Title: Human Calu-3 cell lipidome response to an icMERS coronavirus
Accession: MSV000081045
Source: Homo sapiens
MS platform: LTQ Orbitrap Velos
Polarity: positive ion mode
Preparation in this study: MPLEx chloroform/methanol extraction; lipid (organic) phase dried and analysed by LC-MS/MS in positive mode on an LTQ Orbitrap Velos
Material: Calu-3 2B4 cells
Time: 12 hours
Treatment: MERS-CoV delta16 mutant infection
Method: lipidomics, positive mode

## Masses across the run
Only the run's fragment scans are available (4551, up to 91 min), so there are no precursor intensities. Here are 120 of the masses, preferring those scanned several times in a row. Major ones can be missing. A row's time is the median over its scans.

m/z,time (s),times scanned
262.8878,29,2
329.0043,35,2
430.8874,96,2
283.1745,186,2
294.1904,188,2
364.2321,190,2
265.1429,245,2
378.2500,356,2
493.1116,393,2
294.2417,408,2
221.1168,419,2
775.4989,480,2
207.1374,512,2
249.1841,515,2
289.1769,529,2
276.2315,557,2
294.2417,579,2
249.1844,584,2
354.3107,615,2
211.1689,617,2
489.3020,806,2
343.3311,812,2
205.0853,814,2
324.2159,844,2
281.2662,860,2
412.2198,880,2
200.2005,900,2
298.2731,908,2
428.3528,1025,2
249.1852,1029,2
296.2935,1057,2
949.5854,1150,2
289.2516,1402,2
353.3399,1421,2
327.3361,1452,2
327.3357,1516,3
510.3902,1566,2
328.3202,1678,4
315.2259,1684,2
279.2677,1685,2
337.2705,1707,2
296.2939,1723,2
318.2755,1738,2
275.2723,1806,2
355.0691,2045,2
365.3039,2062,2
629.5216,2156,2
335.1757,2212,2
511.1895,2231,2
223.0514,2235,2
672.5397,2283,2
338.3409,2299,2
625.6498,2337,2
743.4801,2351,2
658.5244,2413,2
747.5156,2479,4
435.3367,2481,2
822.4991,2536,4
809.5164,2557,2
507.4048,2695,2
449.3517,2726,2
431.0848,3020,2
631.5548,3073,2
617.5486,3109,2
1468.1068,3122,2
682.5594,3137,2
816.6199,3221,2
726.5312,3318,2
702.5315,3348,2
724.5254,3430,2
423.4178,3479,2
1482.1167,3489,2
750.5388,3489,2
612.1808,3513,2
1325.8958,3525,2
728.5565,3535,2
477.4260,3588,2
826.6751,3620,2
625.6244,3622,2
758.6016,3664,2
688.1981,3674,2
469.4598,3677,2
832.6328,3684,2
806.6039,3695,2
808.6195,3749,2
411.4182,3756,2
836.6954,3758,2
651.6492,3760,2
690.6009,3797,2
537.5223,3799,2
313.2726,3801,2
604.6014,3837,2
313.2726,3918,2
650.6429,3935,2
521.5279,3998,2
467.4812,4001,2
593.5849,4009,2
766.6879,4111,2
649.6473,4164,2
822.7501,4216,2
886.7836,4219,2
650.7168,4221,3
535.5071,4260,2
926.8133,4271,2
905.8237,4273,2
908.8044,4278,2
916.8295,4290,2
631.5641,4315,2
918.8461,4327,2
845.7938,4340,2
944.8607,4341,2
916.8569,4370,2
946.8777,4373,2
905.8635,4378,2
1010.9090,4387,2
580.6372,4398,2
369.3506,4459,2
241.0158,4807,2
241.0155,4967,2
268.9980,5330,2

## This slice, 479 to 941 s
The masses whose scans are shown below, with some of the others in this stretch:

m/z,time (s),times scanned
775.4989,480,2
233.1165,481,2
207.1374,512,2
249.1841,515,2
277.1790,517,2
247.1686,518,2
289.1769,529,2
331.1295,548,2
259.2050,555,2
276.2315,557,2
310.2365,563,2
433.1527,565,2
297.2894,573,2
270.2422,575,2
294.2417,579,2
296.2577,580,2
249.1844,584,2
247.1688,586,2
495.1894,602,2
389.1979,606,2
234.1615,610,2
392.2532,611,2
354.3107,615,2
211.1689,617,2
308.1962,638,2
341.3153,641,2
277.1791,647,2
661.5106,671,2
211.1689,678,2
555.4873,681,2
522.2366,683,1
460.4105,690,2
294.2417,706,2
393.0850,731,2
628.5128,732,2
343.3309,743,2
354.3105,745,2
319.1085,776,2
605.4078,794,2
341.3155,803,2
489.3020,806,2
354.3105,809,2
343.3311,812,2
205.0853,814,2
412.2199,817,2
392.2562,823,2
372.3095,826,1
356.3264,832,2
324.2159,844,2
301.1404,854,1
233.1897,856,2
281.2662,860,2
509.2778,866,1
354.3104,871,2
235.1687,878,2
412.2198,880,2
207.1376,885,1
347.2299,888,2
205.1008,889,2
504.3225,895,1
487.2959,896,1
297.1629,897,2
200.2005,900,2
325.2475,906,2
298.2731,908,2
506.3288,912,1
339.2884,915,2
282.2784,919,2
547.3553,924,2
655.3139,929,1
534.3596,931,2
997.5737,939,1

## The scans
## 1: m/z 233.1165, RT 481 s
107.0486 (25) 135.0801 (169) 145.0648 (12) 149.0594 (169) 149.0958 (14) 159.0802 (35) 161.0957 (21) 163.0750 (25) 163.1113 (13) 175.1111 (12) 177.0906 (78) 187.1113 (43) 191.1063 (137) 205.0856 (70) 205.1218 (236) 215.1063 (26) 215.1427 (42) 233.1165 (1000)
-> The ion is C14H17O3+. (p = 0.99).
Peak formulas, by exact mass:
m/z 107.0486 C7H7O+
m/z 135.0801 C9H11O+ (loss of C5H6O2)
m/z 145.0648 C10H9O+ (loss of C4H8O2)
m/z 149.0594 C9H9O2+ (loss of C5H8O)
m/z 149.0958 C10H13O+ (loss of C4H4O2)
m/z 159.0802 C11H11O+ (loss of C3H6O2)
m/z 161.0957 C11H13O+ (loss of C3H4O2)
m/z 163.0750 C10H11O2+ (loss of C4H6O)
m/z 163.1113 C11H15O+ (loss of C3H2O2)
m/z 175.1111 C12H15O+ (loss of C2H2O2)
m/z 177.0906 C11H13O2+ (loss of C3H4O)
m/z 187.1113 C13H15O+ (loss of CH2O2)
m/z 191.1063 C12H15O2+ (loss of C2H2O)
m/z 205.0856 C12H13O3+ (loss of C2H4)
m/z 205.1218 C13H17O2+ (loss of CO)
m/z 215.1063 C14H15O2+ (loss of H2O)
m/z 233.1165 precursor

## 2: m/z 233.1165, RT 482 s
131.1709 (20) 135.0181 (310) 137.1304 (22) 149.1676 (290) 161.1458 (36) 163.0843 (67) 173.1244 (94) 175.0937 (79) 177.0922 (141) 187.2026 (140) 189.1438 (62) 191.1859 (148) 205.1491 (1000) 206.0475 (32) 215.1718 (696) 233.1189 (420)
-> The ion is C14H17O3+. A better scan would help confirm this. Some main peaks are unassigned, so the spectrum may be mixed.

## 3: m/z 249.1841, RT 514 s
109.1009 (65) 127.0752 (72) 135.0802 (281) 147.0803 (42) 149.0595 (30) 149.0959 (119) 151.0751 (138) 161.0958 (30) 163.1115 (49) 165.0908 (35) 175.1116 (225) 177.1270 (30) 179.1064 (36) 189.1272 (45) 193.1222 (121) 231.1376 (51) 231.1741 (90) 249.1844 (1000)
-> The ion is C16H25O2+. (p = 1.00).
Peak formulas, by exact mass:
m/z 109.1009 C8H13+
m/z 127.0752 C7H11O2+
m/z 135.0802 C9H11O+
m/z 147.0803 C10H11O+
m/z 149.0595 C9H9O2+
m/z 149.0959 C10H13O+
m/z 151.0751 C9H11O2+ (loss of C7H14)
m/z 161.0958 C11H13O+ (loss of C5H12O)
m/z 163.1115 C11H15O+ (loss of C5H10O)
m/z 165.0908 C10H13O2+ (loss of C6H12)
m/z 175.1116 C12H15O+ (loss of C4H10O)
m/z 177.1270 C12H17O+ (loss of C4H8O)
m/z 179.1064 C11H15O2+ (loss of C5H10)
m/z 189.1272 C13H17O+ (loss of C3H8O)
m/z 193.1222 C12H17O2+ (loss of C4H8)
m/z 231.1741 C16H23O+ (loss of H2O)
m/z 249.1844 precursor

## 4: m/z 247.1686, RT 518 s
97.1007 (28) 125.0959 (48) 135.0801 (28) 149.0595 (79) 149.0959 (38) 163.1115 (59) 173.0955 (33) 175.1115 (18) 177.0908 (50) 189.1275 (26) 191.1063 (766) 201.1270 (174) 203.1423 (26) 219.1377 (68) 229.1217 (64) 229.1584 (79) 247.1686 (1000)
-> C16H23O2+; most likely C16H22O2 as [M+H]+. No structure assigned. (p = 0.77).
Peak formulas, by exact mass:
m/z 125.0959 C8H13O+
m/z 149.0595 C9H9O2+ (loss of C7H14)
m/z 149.0959 C10H13O+ (loss of C6H10O)
m/z 163.1115 C11H15O+ (loss of C5H8O)
m/z 173.0955 C12H13O+ (loss of C4H10O)
m/z 177.0908 C11H13O2+ (loss of C5H10)
m/z 191.1063 C12H15O2+ (loss of C4H8)
m/z 201.1270 C14H17O+ (loss of C2H6O)
m/z 219.1377 C14H19O2+ (loss of C2H4)
m/z 229.1584 C16H21O+ (loss of H2O)
m/z 247.1686 precursor

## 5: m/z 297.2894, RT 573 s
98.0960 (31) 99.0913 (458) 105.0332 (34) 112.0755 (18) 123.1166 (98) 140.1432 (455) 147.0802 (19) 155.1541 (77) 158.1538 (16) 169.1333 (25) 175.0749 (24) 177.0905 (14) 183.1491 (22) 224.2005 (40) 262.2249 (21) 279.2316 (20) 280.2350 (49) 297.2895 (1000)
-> C18H37N2O+; most likely C18H36N2O as [M+H]+. No structure assigned. (p = 0.86).
Peak formulas, by exact mass:
m/z 98.0960 C6H12N+
m/z 99.0913 C5H11N2+
m/z 123.1166 C9H15+
m/z 140.1432 C9H18N+
m/z 155.1541 C9H19N2+
m/z 169.1333 C9H17N2O+
m/z 183.1491 C10H19N2O+
m/z 224.2005 C14H26NO+ (loss of C4H11N)
m/z 297.2895 precursor
Structure candidates for C18H36N2O [M+H]+, most likely first:
N-(2,2,6,6-tetramethylpiperidin-4-yl)nonanamide, CCCCCCCCC(=O)NC1CC(C)(C)NC(C)(C)C1: 0.16
CC1(C)CC(OC2CC(C)(C)NC(C)(C)C2)CC(C)(C)N1: 0.14
CC1(C)CCCC(C)(C)N1N1C(C)(C)CC(O)CC1(C)C: 0.10
none of these: 0.60

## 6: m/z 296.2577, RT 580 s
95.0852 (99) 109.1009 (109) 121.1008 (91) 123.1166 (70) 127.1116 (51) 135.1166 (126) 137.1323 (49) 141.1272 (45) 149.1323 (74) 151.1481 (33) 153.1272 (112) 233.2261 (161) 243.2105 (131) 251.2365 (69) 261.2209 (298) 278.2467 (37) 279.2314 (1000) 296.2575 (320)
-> The ion is C18H34NO2+. (p = 1.00).
Peak formulas, by exact mass:
m/z 95.0852 C7H11+
m/z 109.1009 C8H13+
m/z 121.1008 C9H13+
m/z 123.1166 C9H15+
m/z 127.1116 C8H15O+
m/z 135.1166 C10H15+
m/z 137.1323 C10H17+
m/z 141.1272 C9H17O+
m/z 149.1323 C11H17+
m/z 153.1272 C10H17O+
m/z 233.2261 C17H29+ (loss of CH5NO2)
m/z 243.2105 C18H27+ (loss of 2 H2O + NH3)
m/z 251.2365 C17H31O+ (loss of CH3NO)
m/z 261.2209 C18H29O+ (loss of H2O + NH3)
m/z 279.2314 C18H31O2+ (loss of NH3)
m/z 296.2575 precursor

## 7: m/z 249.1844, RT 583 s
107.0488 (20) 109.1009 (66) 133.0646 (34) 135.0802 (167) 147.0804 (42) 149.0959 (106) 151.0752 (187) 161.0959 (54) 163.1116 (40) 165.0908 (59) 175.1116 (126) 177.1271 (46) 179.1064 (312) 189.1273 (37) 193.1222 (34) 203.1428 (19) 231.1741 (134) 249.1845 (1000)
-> C16H25O2+; most likely C16H24O2 as [M+H]+. No structure assigned. (p = 0.97).
Peak formulas, by exact mass:
m/z 107.0488 C7H7O+
m/z 109.1009 C8H13+
m/z 133.0646 C9H9O+
m/z 135.0802 C9H11O+
m/z 147.0804 C10H11O+
m/z 149.0959 C10H13O+
m/z 151.0752 C9H11O2+ (loss of C7H14)
m/z 161.0959 C11H13O+ (loss of C5H12O)
m/z 163.1116 C11H15O+ (loss of C5H10O)
m/z 165.0908 C10H13O2+ (loss of C6H12)
m/z 175.1116 C12H15O+ (loss of C4H10O)
m/z 177.1271 C12H17O+ (loss of C4H8O)
m/z 179.1064 C11H15O2+ (loss of C5H10)
m/z 189.1273 C13H17O+ (loss of C3H8O)
m/z 193.1222 C12H17O2+ (loss of C4H8)
m/z 203.1428 C14H19O+ (loss of C2H6O)
m/z 231.1741 C16H23O+ (loss of H2O)
m/z 249.1845 precursor

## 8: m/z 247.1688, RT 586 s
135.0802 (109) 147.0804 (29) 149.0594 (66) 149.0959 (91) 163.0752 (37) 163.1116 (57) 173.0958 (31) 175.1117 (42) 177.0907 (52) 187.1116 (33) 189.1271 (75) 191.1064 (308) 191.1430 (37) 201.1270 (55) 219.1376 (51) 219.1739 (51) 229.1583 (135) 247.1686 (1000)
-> The ion is C16H23O2+. (p = 0.99).
Peak formulas, by exact mass:
m/z 135.0802 C9H11O+
m/z 147.0804 C10H11O+
m/z 149.0594 C9H9O2+ (loss of C7H14)
m/z 149.0959 C10H13O+ (loss of C6H10O)
m/z 163.0752 C10H11O2+ (loss of C6H12)
m/z 163.1116 C11H15O+ (loss of C5H8O)
m/z 173.0958 C12H13O+ (loss of C4H10O)
m/z 175.1117 C12H15O+ (loss of C4H8O)
m/z 177.0907 C11H13O2+ (loss of C5H10)
m/z 187.1116 C13H15O+ (loss of C3H8O)
m/z 189.1271 C13H17O+ (loss of C3H6O)
m/z 191.1064 C12H15O2+ (loss of C4H8)
m/z 191.1430 C13H19O+ (loss of C3H4O)
m/z 201.1270 C14H17O+ (loss of C2H6O)
m/z 219.1376 C14H19O2+ (loss of C2H4)
m/z 219.1739 C15H23O+ (loss of CO)
m/z 229.1583 C16H21O+ (loss of H2O)
m/z 247.1686 precursor

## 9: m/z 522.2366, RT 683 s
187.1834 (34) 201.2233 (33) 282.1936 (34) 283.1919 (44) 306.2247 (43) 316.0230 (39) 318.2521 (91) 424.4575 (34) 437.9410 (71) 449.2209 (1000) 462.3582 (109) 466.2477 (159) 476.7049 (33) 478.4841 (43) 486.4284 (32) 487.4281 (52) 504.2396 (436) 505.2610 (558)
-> Tentative composition C32H32N3O4+. (p = 0.66).
Peak formulas, by exact mass:
m/z 449.2209 C30H29N2O2+ (loss of C2H3NO2)
m/z 466.2477 C30H32N3O2+ (loss of C2O2)

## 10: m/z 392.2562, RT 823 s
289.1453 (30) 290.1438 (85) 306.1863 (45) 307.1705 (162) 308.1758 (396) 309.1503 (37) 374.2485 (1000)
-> Ranked ion formulas (unconfirmed): C26H34NO2+ 0.83. Top candidate: [M+H]+ of C26H33NO2. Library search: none.

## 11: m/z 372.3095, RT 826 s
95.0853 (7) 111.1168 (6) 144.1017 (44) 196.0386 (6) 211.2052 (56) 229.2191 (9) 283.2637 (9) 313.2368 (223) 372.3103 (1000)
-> The ion is C21H42NO4+. (p = 1.00). Likely class: Fatty Acyls.
Peak formulas, by exact mass:
m/z 144.1017 C7H14NO2+
m/z 211.2052 C14H27O+
m/z 313.2368 C18H33O4+ (loss of C3H9N)
m/z 372.3103 precursor

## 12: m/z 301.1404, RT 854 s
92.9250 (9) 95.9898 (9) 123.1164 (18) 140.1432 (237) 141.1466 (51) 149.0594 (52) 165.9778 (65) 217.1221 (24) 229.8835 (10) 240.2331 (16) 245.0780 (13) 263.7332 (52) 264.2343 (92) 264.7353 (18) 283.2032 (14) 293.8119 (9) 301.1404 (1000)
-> Tentative composition C16H22NaO4+. A better scan would help confirm this.

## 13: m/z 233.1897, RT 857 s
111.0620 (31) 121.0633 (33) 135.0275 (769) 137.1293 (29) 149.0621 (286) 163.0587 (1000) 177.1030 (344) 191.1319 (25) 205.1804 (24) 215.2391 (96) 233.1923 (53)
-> The ion is C16H25O+. A better scan would help confirm this. Some main peaks are unassigned, so the spectrum may be mixed.

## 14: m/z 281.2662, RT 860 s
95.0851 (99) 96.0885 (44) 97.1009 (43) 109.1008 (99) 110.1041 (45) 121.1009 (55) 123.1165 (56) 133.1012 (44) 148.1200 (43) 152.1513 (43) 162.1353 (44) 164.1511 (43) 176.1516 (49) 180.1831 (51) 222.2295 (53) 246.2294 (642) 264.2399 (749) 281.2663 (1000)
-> The ion is C18H34NO+. What was isolated is the M+1 isotope of that ion.

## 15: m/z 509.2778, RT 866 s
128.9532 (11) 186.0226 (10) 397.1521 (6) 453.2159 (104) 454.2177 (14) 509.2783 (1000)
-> C29H43NaO4P+; most likely C29H43O4P as [M+Na]+. No structure assigned. Another ion of the same compound would help confirm this. (p = 0.87).
Peak formulas, by exact mass:
m/z 397.1521 C21H27NaO4P+
m/z 453.2159 C25H35NaO4P+ (loss of C4H8)
m/z 509.2783 precursor

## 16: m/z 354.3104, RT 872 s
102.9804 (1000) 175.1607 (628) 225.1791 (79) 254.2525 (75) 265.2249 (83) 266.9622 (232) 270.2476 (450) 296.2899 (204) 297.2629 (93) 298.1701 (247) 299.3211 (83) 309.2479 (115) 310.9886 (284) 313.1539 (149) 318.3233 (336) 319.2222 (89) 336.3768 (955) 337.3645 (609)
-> Likely siloxane background ion. A better scan would help confirm this. (p = 0.93)

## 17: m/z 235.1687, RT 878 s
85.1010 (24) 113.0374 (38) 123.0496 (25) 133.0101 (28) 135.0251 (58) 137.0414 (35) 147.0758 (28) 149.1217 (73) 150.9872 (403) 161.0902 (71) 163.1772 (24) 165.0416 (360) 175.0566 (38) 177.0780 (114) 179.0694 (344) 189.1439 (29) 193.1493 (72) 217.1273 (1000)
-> The ion is C15H23O2+. A better scan would help confirm this. Some main peaks are unassigned, so the spectrum may be mixed.

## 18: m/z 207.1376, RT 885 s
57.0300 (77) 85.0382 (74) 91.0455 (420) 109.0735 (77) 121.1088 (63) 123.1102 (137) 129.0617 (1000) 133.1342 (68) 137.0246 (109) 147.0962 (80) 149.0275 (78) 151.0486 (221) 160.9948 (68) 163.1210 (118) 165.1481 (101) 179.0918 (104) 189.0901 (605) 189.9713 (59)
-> The ion is C13H19O2+. A better scan would help confirm this. Some main peaks are unassigned, so the spectrum may be mixed.

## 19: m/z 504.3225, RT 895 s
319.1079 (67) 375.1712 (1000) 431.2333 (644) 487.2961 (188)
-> Tentative composition C29H47NO4P+. (p = 0.59).
Peak formulas, by exact mass:
m/z 319.1079 C17H20O4P+
m/z 375.1712 C21H28O4P+
m/z 431.2333 C25H36O4P+ (loss of C4H11N)
m/z 487.2961 C29H44O4P+ (loss of NH3)
Structure candidates for C29H43O4P [M+NH4]+, most likely first:
CC(C)(C)c1cc2c(c(C(C)(C)C)c1)OP(=O)(O)Oc1c(cc(C(C)(C)C)cc1C(C)(C)C)C2: 0.47
none of these: 0.53

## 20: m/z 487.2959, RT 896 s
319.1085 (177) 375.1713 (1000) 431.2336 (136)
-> Tentatively CC(C)(C)c1cc2c(c(C(C)(C)C)c1)OP(=O)(O)Oc1c(cc(C(C)(C)C)cc1C(C)(C)C)C2 (C29H43O4P, [M+H]+). (p = 0.54). Likely class: Organic phosphoric acids and derivatives.
Peak formulas, by exact mass:
m/z 319.1085 C17H20O4P+
m/z 375.1713 C21H28O4P+
m/z 431.2336 C25H36O4P+ (loss of C4H8)
Structure candidates for C29H43O4P [M+H]+, most likely first:
CC(C)(C)c1cc2c(c(C(C)(C)C)c1)OP(=O)(O)Oc1c(cc(C(C)(C)C)cc1C(C)(C)C)C2: 0.54
CC(C)(C)c1ccc2c(C(C)(C)C)c1Cc1c(C(C)(C)C)ccc(c1C(C)(C)C)OP(=O)(O)O2: 0.04
COP1(=O)Oc2c(cc(C(C)(C)C)cc2C(C)(C)C)-c2cc(C(C)(C)C)cc(C(C)(C)C)c2O1: 0.04
CC(C)(C)c1cc2c(c(C(C)(C)C)c1)Cc1c(cc(C(C)(C)C)cc1C(C)(C)C)OP(=O)(O)O2: 0.04
none of these: 0.34

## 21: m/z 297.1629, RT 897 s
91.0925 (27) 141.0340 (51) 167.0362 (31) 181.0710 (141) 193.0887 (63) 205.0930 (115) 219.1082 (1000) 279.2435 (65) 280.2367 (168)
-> The ion is C23H21+. A better scan would help confirm this. Some main peaks are unassigned, so the spectrum may be mixed.

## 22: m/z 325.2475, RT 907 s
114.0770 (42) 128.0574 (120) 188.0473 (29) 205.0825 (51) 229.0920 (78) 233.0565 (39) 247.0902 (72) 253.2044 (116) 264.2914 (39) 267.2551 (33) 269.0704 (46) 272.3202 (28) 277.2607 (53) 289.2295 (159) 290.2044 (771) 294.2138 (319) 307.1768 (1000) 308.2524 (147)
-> Tentative composition C18H33N2O3+. A better scan would help confirm this. Some main peaks are unassigned, so the spectrum may be mixed.

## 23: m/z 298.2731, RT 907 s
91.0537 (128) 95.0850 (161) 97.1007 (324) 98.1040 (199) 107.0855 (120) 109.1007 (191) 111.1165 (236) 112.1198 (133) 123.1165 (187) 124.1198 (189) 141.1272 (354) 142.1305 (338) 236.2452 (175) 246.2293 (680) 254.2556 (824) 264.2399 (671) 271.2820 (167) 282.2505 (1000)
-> Tentative composition C18H36NO2+. Some main peaks are unassigned, so the spectrum may be mixed.

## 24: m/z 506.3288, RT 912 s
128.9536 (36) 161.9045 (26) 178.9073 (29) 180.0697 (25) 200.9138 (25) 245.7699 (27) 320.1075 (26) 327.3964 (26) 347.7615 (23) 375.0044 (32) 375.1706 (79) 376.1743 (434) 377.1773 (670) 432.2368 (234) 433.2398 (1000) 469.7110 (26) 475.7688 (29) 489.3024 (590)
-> Losses from the precursor: NH3 to 489.3024. Ranked ion formulas (unconfirmed): C29H48NO4S+ 0.42. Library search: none.

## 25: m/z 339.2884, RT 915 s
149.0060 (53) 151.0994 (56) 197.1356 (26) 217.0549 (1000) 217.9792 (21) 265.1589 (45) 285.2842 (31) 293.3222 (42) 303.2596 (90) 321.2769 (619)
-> The ion is C21H39O3+. A better scan would help confirm this. Some main peaks are unassigned, so the spectrum may be mixed.

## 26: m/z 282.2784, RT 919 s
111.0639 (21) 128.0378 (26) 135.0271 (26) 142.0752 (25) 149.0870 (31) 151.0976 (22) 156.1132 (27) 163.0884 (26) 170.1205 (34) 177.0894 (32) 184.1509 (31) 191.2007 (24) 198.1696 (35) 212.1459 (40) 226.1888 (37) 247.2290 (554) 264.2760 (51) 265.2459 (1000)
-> Tentative composition C18H36NO+. Some main peaks are unassigned, so the spectrum may be mixed.

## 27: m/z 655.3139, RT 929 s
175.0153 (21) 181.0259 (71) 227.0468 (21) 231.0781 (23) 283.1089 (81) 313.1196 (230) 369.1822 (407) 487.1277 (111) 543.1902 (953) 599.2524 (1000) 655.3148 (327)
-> Losses from the precursor: C4H8 to 599.2524. Ranked ion formulas (unconfirmed): C33H53O9P2+ 0.28. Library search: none.

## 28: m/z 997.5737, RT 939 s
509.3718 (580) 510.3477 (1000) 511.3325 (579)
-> Tentative composition C52H87N2O12S2+. What was isolated is the M+2 isotope of that ion. (p = 0.58)

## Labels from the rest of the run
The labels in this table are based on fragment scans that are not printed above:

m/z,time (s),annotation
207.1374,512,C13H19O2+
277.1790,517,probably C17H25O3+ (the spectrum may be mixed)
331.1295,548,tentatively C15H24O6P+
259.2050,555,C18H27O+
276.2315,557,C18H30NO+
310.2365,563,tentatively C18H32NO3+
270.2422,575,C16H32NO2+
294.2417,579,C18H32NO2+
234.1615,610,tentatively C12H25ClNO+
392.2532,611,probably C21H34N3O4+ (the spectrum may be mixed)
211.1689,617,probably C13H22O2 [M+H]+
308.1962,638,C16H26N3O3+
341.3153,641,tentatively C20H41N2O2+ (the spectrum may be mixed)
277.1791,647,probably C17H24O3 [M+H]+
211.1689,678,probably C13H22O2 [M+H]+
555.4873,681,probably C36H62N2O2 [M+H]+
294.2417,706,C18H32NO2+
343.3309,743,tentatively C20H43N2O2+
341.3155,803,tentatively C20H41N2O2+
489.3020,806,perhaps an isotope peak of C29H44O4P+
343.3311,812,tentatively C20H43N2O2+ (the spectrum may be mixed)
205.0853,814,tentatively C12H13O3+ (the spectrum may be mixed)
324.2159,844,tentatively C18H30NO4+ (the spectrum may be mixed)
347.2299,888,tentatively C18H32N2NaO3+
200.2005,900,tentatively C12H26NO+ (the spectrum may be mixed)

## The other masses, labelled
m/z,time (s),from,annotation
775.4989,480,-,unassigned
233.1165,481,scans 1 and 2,C14H17O3+
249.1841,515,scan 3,C16H25O2+
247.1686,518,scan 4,probably C16H22O2 [M+H]+
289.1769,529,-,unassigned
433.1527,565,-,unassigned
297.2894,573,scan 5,probably C18H36N2O [M+H]+
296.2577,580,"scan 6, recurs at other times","C18H34NO2+ (perhaps background, or a peak's tail)"
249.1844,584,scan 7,probably C16H24O2 [M+H]+
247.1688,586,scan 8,C16H23O2+
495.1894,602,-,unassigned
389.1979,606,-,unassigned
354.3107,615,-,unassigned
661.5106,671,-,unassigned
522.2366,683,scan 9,tentatively C32H32N3O4+
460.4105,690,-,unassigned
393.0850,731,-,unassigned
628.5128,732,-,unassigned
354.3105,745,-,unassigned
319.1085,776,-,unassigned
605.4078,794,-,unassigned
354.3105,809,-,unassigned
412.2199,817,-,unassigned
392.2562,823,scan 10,unassigned
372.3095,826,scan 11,C21H42NO4+
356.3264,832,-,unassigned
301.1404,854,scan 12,tentatively C16H22NaO4+
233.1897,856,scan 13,probably C16H25O+ (the spectrum may be mixed)
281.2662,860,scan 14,perhaps an isotope peak of C18H34NO+
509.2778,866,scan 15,probably C29H43O4P [M+Na]+
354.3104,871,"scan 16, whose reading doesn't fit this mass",unassigned
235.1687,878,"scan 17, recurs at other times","probably C15H23O2+ (the spectrum may be mixed) (perhaps background, or a peak's tail)"
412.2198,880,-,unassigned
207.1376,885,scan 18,probably C13H19O2+ (the spectrum may be mixed)
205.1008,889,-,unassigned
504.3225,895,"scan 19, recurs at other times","tentatively C29H47NO4P+ (perhaps background, or a peak's tail)"
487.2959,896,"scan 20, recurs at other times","tentatively CC(C)(C)c1cc2c(c(C(C)(C)C)c1)OP(=O)(O)Oc1c(cc(C(C)(C)C)cc1C(C)(C)C)C2, C29H43O4P [M+H]+, usually a lab contaminant (perhaps background, or a peak's tail)"
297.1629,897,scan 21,probably C23H21+ (the spectrum may be mixed)
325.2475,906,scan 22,tentatively C18H33N2O3+ (the spectrum may be mixed)
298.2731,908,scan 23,tentatively C18H36NO2+ (the spectrum may be mixed)
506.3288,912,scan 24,unassigned
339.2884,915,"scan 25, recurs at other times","probably C21H39O3+ (the spectrum may be mixed) (perhaps background, or a peak's tail)"
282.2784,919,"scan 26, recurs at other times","tentatively C18H36NO+ (the spectrum may be mixed) (perhaps background, or a peak's tail)"
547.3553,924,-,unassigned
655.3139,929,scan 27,unassigned
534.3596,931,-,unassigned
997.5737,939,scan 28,perhaps an isotope peak of C52H87N2O12S2+